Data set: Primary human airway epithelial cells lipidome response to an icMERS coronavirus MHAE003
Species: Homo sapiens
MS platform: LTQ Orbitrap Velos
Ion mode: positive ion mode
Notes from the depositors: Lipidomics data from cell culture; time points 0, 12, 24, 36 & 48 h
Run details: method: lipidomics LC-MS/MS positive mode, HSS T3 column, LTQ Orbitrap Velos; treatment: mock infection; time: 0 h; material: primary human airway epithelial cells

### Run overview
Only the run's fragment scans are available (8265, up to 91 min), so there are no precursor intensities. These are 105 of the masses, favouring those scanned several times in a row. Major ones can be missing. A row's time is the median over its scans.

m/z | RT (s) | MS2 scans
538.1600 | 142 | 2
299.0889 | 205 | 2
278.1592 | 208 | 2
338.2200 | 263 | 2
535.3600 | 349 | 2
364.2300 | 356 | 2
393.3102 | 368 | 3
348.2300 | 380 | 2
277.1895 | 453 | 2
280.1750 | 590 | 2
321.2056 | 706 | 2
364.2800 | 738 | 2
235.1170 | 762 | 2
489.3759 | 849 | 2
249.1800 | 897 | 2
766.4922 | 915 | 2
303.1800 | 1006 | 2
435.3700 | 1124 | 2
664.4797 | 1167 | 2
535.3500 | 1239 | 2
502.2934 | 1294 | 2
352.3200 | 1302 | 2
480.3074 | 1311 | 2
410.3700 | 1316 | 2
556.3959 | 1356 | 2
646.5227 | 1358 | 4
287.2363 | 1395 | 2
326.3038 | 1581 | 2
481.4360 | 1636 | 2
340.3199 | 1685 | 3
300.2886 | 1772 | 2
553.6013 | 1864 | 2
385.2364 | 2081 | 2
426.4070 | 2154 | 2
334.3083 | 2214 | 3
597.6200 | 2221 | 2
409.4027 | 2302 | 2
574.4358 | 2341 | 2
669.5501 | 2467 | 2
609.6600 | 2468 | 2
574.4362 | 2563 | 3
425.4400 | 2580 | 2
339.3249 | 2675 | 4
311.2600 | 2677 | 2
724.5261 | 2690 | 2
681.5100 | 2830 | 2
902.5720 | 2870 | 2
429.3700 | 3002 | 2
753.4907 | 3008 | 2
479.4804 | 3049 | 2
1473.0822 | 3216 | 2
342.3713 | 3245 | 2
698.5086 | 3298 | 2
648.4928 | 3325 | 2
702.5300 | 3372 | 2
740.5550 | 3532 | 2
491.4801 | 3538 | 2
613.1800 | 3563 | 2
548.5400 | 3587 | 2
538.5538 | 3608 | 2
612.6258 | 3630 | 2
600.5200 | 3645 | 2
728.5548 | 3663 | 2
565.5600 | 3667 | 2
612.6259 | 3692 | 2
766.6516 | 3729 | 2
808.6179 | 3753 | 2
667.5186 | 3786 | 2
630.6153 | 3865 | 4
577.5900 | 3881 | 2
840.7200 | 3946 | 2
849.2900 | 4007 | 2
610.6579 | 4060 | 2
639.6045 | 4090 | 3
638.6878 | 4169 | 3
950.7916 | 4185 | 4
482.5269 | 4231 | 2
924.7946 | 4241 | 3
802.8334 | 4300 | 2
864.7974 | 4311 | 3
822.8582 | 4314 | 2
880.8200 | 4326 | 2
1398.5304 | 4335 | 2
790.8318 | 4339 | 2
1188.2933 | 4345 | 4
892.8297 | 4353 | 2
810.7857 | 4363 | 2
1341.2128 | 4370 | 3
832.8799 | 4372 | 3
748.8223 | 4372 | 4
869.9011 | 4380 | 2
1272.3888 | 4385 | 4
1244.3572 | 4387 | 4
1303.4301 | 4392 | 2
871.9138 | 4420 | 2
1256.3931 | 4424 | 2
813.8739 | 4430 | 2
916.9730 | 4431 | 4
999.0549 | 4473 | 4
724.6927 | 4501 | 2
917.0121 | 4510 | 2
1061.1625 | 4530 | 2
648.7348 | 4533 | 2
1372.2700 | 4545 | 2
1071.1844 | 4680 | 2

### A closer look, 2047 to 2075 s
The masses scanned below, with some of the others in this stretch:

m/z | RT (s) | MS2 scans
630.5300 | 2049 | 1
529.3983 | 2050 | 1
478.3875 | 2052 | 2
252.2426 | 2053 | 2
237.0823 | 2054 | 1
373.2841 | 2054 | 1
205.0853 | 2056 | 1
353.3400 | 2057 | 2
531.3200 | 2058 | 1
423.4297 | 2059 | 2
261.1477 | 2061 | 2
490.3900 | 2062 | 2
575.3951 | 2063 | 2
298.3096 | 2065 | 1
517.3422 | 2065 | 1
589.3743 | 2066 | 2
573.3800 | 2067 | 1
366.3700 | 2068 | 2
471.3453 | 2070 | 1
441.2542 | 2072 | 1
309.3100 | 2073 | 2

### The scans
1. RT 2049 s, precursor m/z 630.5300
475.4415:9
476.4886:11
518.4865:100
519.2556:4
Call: Reads as inorganic or metal-containing ion. This scan alone may not settle the call. Confidence 0.75.

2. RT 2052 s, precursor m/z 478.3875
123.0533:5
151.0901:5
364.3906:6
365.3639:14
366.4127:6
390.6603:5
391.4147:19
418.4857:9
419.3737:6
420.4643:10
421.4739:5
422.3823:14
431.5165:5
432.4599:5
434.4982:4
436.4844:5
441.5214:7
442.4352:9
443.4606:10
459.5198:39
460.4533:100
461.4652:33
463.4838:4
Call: Ion formula C29H52NO4+; adduct and structure open. This scan alone may not settle the call. Some main peaks are unassigned, so the spectrum may be mixed.

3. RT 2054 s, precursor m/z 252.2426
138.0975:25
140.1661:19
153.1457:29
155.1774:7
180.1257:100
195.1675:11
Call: Ion formula C15H30N3+; adduct and structure open. This scan alone may not settle the call. Some main peaks are unassigned, so the spectrum may be mixed.

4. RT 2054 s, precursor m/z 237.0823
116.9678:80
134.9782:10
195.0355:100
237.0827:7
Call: Reads as inorganic or metal-containing ion. Confidence 0.93.

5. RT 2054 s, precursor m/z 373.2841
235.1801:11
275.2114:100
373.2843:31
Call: C23H37N2O2+; most likely C23H36N2O2 as [M+H]+. No structure assigned. Confidence 0.91.
Fragment ions: m/z 235.1801 C14H23N2O+; m/z 275.2114 C17H27N2O+ (loss of C6H10O); m/z 373.2843 C23H37N2O2+ (precursor)

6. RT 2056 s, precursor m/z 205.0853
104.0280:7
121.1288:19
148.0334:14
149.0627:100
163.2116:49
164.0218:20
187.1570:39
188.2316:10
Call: Tentative composition C12H13O3+. Possibly formed in the source. Some main peaks are unassigned, so the spectrum may be mixed.

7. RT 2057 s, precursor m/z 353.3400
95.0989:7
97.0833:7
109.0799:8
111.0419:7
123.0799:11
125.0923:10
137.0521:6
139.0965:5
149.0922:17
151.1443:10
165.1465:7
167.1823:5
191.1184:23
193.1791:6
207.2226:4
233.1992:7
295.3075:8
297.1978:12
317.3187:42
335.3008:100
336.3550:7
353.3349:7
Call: Ion formula C23H45O2+; adduct and structure open. This scan alone may not settle the call. Some main peaks are unassigned, so the spectrum may be mixed.

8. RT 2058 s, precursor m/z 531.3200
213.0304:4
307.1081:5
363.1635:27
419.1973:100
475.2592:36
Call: Tentative composition C31H48O5P+. Confidence 0.62.
Fragment ions: m/z 213.0304 C9H10O4P+; m/z 307.1081 C16H20O4P+; m/z 419.1973 C23H32O5P+; m/z 475.2592 C27H40O5P+ (loss of C4H8)

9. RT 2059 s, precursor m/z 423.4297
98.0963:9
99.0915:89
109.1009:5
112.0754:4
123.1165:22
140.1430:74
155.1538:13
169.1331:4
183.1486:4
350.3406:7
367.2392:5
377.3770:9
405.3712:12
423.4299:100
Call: Tentatively N-(2,2,6,6-tetramethylpiperidin-4-yl)octadecanamide, CCCCCCCCCCCCCCCCCC(=O)NC1CC(C)(C)NC(C)(C)C1 or a related isomer (C27H54N2O, [M+H]+). Confidence 0.65.
Fragment ions: m/z 98.0963 C6H12N+; m/z 99.0915 C5H11N2+; m/z 109.1009 C8H13+; m/z 112.0754 C6H10NO+; m/z 123.1165 C9H15+; m/z 140.1430 C9H18N+; m/z 155.1538 C9H19N2+; m/z 169.1331 C9H17N2O+; m/z 183.1486 C10H19N2O+; m/z 350.3406 C23H44NO+ (loss of C4H11N); m/z 377.3770 C26H49O+ (loss of CH6N2); m/z 423.4299 C27H55N2O+ (precursor)

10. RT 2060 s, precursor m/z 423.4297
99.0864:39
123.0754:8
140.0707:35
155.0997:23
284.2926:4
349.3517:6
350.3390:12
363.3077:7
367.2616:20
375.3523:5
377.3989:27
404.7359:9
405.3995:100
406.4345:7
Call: Tentative composition C27H55N2O+. This scan alone may not settle the call.

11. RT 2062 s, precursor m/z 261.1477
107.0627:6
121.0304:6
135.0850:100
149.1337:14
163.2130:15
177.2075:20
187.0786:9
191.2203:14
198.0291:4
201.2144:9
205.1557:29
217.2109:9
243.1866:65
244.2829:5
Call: Ion formula C16H21O3+; adduct and structure open. This scan alone may not settle the call. Some main peaks are unassigned, so the spectrum may be mixed.

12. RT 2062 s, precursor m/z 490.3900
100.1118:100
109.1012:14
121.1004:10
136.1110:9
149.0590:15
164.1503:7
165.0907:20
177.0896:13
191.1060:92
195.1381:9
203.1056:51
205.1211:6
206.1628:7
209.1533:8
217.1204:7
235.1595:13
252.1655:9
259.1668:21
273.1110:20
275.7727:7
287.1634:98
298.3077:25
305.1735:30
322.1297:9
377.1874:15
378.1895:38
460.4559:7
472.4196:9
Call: Low-mass fragments fit 136.1110 C9H14N+, 121.1004 C9H13+, 109.1012 C8H13+, 100.1118 C6H14N+. No confident formula. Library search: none.

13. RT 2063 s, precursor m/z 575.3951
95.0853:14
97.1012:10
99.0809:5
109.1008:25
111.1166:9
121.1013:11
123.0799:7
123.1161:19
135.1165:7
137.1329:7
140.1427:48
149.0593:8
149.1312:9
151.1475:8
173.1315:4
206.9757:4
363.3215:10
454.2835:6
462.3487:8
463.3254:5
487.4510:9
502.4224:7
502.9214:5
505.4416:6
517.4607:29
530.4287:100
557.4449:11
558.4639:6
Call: Low-mass fragments fit 151.1475 C11H19+, 140.1427 C9H18N+, 137.1329 C10H17+, 135.1165 C10H15+, 123.1161 C9H15+, 121.1013 C9H13+, 111.1166 C8H15+, 109.1008 C8H13+, 99.0809 C6H11O+, 97.1012 C7H13+, 95.0853 C7H11+. No confident formula. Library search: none.

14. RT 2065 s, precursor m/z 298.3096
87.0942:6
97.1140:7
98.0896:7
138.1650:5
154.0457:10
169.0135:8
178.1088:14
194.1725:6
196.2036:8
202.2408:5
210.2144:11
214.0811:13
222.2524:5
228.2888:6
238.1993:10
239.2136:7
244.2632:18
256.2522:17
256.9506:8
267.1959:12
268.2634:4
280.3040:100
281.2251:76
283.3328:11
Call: Tentative composition C19H40NO+.

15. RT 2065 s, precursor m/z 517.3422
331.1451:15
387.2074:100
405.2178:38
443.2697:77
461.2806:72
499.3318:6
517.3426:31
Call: Mass differences fit C4H8 to 461.2806. Formula candidates: C31H50O4P+, score 0.40; C33H45N2O3+, score 0.11. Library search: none.

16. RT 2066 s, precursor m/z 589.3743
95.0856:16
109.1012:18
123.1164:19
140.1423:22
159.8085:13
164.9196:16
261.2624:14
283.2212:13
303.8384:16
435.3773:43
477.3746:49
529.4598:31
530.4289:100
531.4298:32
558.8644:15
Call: Low-mass fragments fit 140.1423 C9H18N+, 123.1164 C9H15+, 109.1012 C8H13+, 95.0856 C7H11+. No confident formula. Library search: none.

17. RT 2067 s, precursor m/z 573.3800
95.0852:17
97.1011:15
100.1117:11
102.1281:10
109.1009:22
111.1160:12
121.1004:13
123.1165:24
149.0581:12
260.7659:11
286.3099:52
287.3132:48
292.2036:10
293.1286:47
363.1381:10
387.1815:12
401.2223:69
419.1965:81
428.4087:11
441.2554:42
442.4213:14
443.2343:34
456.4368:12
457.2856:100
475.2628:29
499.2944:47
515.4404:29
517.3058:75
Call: Low-mass fragments fit 123.1165 C9H15+, 121.1004 C9H13+, 111.1160 C8H15+, 109.1009 C8H13+, 102.1281 C6H16N+, 100.1117 C6H14N+, 97.1011 C7H13+, 95.0852 C7H11+. No confident formula. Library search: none.

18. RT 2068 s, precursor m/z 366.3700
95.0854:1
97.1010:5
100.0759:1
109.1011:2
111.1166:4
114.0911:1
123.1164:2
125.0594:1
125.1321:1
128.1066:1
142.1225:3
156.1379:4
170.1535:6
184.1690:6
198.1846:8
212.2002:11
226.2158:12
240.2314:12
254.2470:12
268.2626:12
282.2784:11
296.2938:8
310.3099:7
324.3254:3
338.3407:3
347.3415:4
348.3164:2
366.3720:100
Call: C24H48NO+; most likely C24H47NO as [M+H]+. No structure assigned. Confidence 0.98. Likely class: Fatty Acyls.
Fragment ions: m/z 95.0854 C7H11+; m/z 97.1010 C7H13+; m/z 100.0759 C5H10NO+; m/z 109.1011 C8H13+; m/z 111.1166 C8H15+; m/z 114.0911 C6H12NO+; m/z 123.1164 C9H15+; m/z 125.1321 C9H17+; m/z 128.1066 C7H14NO+; m/z 142.1225 C8H16NO+; m/z 156.1379 C9H18NO+; m/z 170.1535 C10H20NO+; m/z 184.1690 C11H22NO+; m/z 198.1846 C12H24NO+; m/z 212.2002 C13H26NO+; m/z 226.2158 C14H28NO+; m/z 240.2314 C15H30NO+; m/z 254.2470 C16H32NO+; m/z 268.2626 C17H34NO+ (loss of C7H14); m/z 282.2784 C18H36NO+ (loss of C6H12); m/z 296.2938 C19H38NO+ (loss of C5H10); m/z 310.3099 C20H40NO+ (loss of C4H8); m/z 324.3254 C21H42NO+ (loss of C3H6); m/z 338.3407 C22H44NO+ (loss of C2H4); m/z 366.3720 C24H48NO+ (precursor)

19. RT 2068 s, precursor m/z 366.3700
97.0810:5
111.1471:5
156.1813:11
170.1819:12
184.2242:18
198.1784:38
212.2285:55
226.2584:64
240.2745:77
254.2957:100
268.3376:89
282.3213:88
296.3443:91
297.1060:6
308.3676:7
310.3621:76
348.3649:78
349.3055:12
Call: Ion formula C24H48NO+; adduct and structure open. This scan alone may not settle the call. Some main peaks are unassigned, so the spectrum may be mixed.

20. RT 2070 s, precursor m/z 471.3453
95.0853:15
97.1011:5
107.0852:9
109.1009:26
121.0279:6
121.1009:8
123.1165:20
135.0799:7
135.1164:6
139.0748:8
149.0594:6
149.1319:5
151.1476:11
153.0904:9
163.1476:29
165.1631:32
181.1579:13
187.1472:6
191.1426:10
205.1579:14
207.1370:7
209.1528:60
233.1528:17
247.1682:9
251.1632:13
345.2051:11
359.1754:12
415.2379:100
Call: Tentative composition C30H47O4+. Confidence 0.86.
Fragment ions: m/z 95.0853 C7H11+; m/z 97.1011 C7H13+; m/z 107.0852 C8H11+; m/z 109.1009 C8H13+; m/z 121.0279 C7H5O2+; m/z 121.1009 C9H13+; m/z 123.1165 C9H15+; m/z 135.0799 C9H11O+; m/z 135.1164 C10H15+; m/z 139.0748 C8H11O2+; m/z 149.0594 C9H9O2+; m/z 149.1319 C11H17+; m/z 151.1476 C11H19+; m/z 153.0904 C9H13O2+; m/z 163.1476 C12H19+; m/z 165.1631 C12H21+; m/z 181.1579 C12H21O+; m/z 187.1472 C14H19+; m/z 191.1426 C13H19O+; m/z 205.1579 C14H21O+; m/z 207.1370 C13H19O2+; m/z 209.1528 C13H21O2+; m/z 233.1528 C15H21O2+; m/z 247.1682 C16H23O2+; m/z 251.1632 C15H23O3+; m/z 345.2051 C21H29O4+

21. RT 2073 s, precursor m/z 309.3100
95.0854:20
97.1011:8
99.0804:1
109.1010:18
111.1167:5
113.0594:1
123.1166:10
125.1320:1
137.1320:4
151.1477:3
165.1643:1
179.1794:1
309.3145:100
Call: Low-mass fragments fit 109.1010 C8H13+, 99.0804 C6H11O+, 97.1011 C7H13+, 95.0854 C7H11+. No confident formula. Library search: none.

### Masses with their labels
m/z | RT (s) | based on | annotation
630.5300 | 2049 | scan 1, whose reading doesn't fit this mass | unassigned
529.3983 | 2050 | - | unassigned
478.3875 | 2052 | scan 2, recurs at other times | probably C29H52NO4+ (the spectrum may be mixed) (perhaps background, or a peak's tail)
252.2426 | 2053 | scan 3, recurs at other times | probably C15H30N3+ (the spectrum may be mixed) (perhaps background, or a peak's tail)
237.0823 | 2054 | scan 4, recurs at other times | probably an inorganic or metal-containing ion (perhaps background, or a peak's tail)
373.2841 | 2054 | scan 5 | probably C23H36N2O2 [M+H]+
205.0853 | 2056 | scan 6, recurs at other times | tentatively C12H13O3+ (the spectrum may be mixed) (perhaps background, or a peak's tail)
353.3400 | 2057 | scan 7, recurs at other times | probably C23H45O2+ (the spectrum may be mixed) (perhaps background, or a peak's tail)
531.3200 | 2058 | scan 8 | tentatively C31H48O5P+
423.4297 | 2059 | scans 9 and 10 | tentatively N-(2,2,6,6-tetramethylpiperidin-4-yl)octadecanamide or an isomer, C27H54N2O [M+H]+, usually a lab contaminant
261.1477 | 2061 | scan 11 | probably C16H21O3+ (the spectrum may be mixed)
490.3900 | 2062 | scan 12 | unassigned
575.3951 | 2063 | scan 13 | unassigned
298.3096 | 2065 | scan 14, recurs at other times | tentatively C19H40NO+ (perhaps background, or a peak's tail)
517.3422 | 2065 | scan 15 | unassigned
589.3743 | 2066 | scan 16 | unassigned
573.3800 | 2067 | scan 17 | unassigned
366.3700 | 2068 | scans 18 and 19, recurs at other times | probably C24H47NO [M+H]+ (perhaps background, or a peak's tail)
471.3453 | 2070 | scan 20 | tentatively C30H47O4+
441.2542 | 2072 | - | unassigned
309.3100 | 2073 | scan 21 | unassigned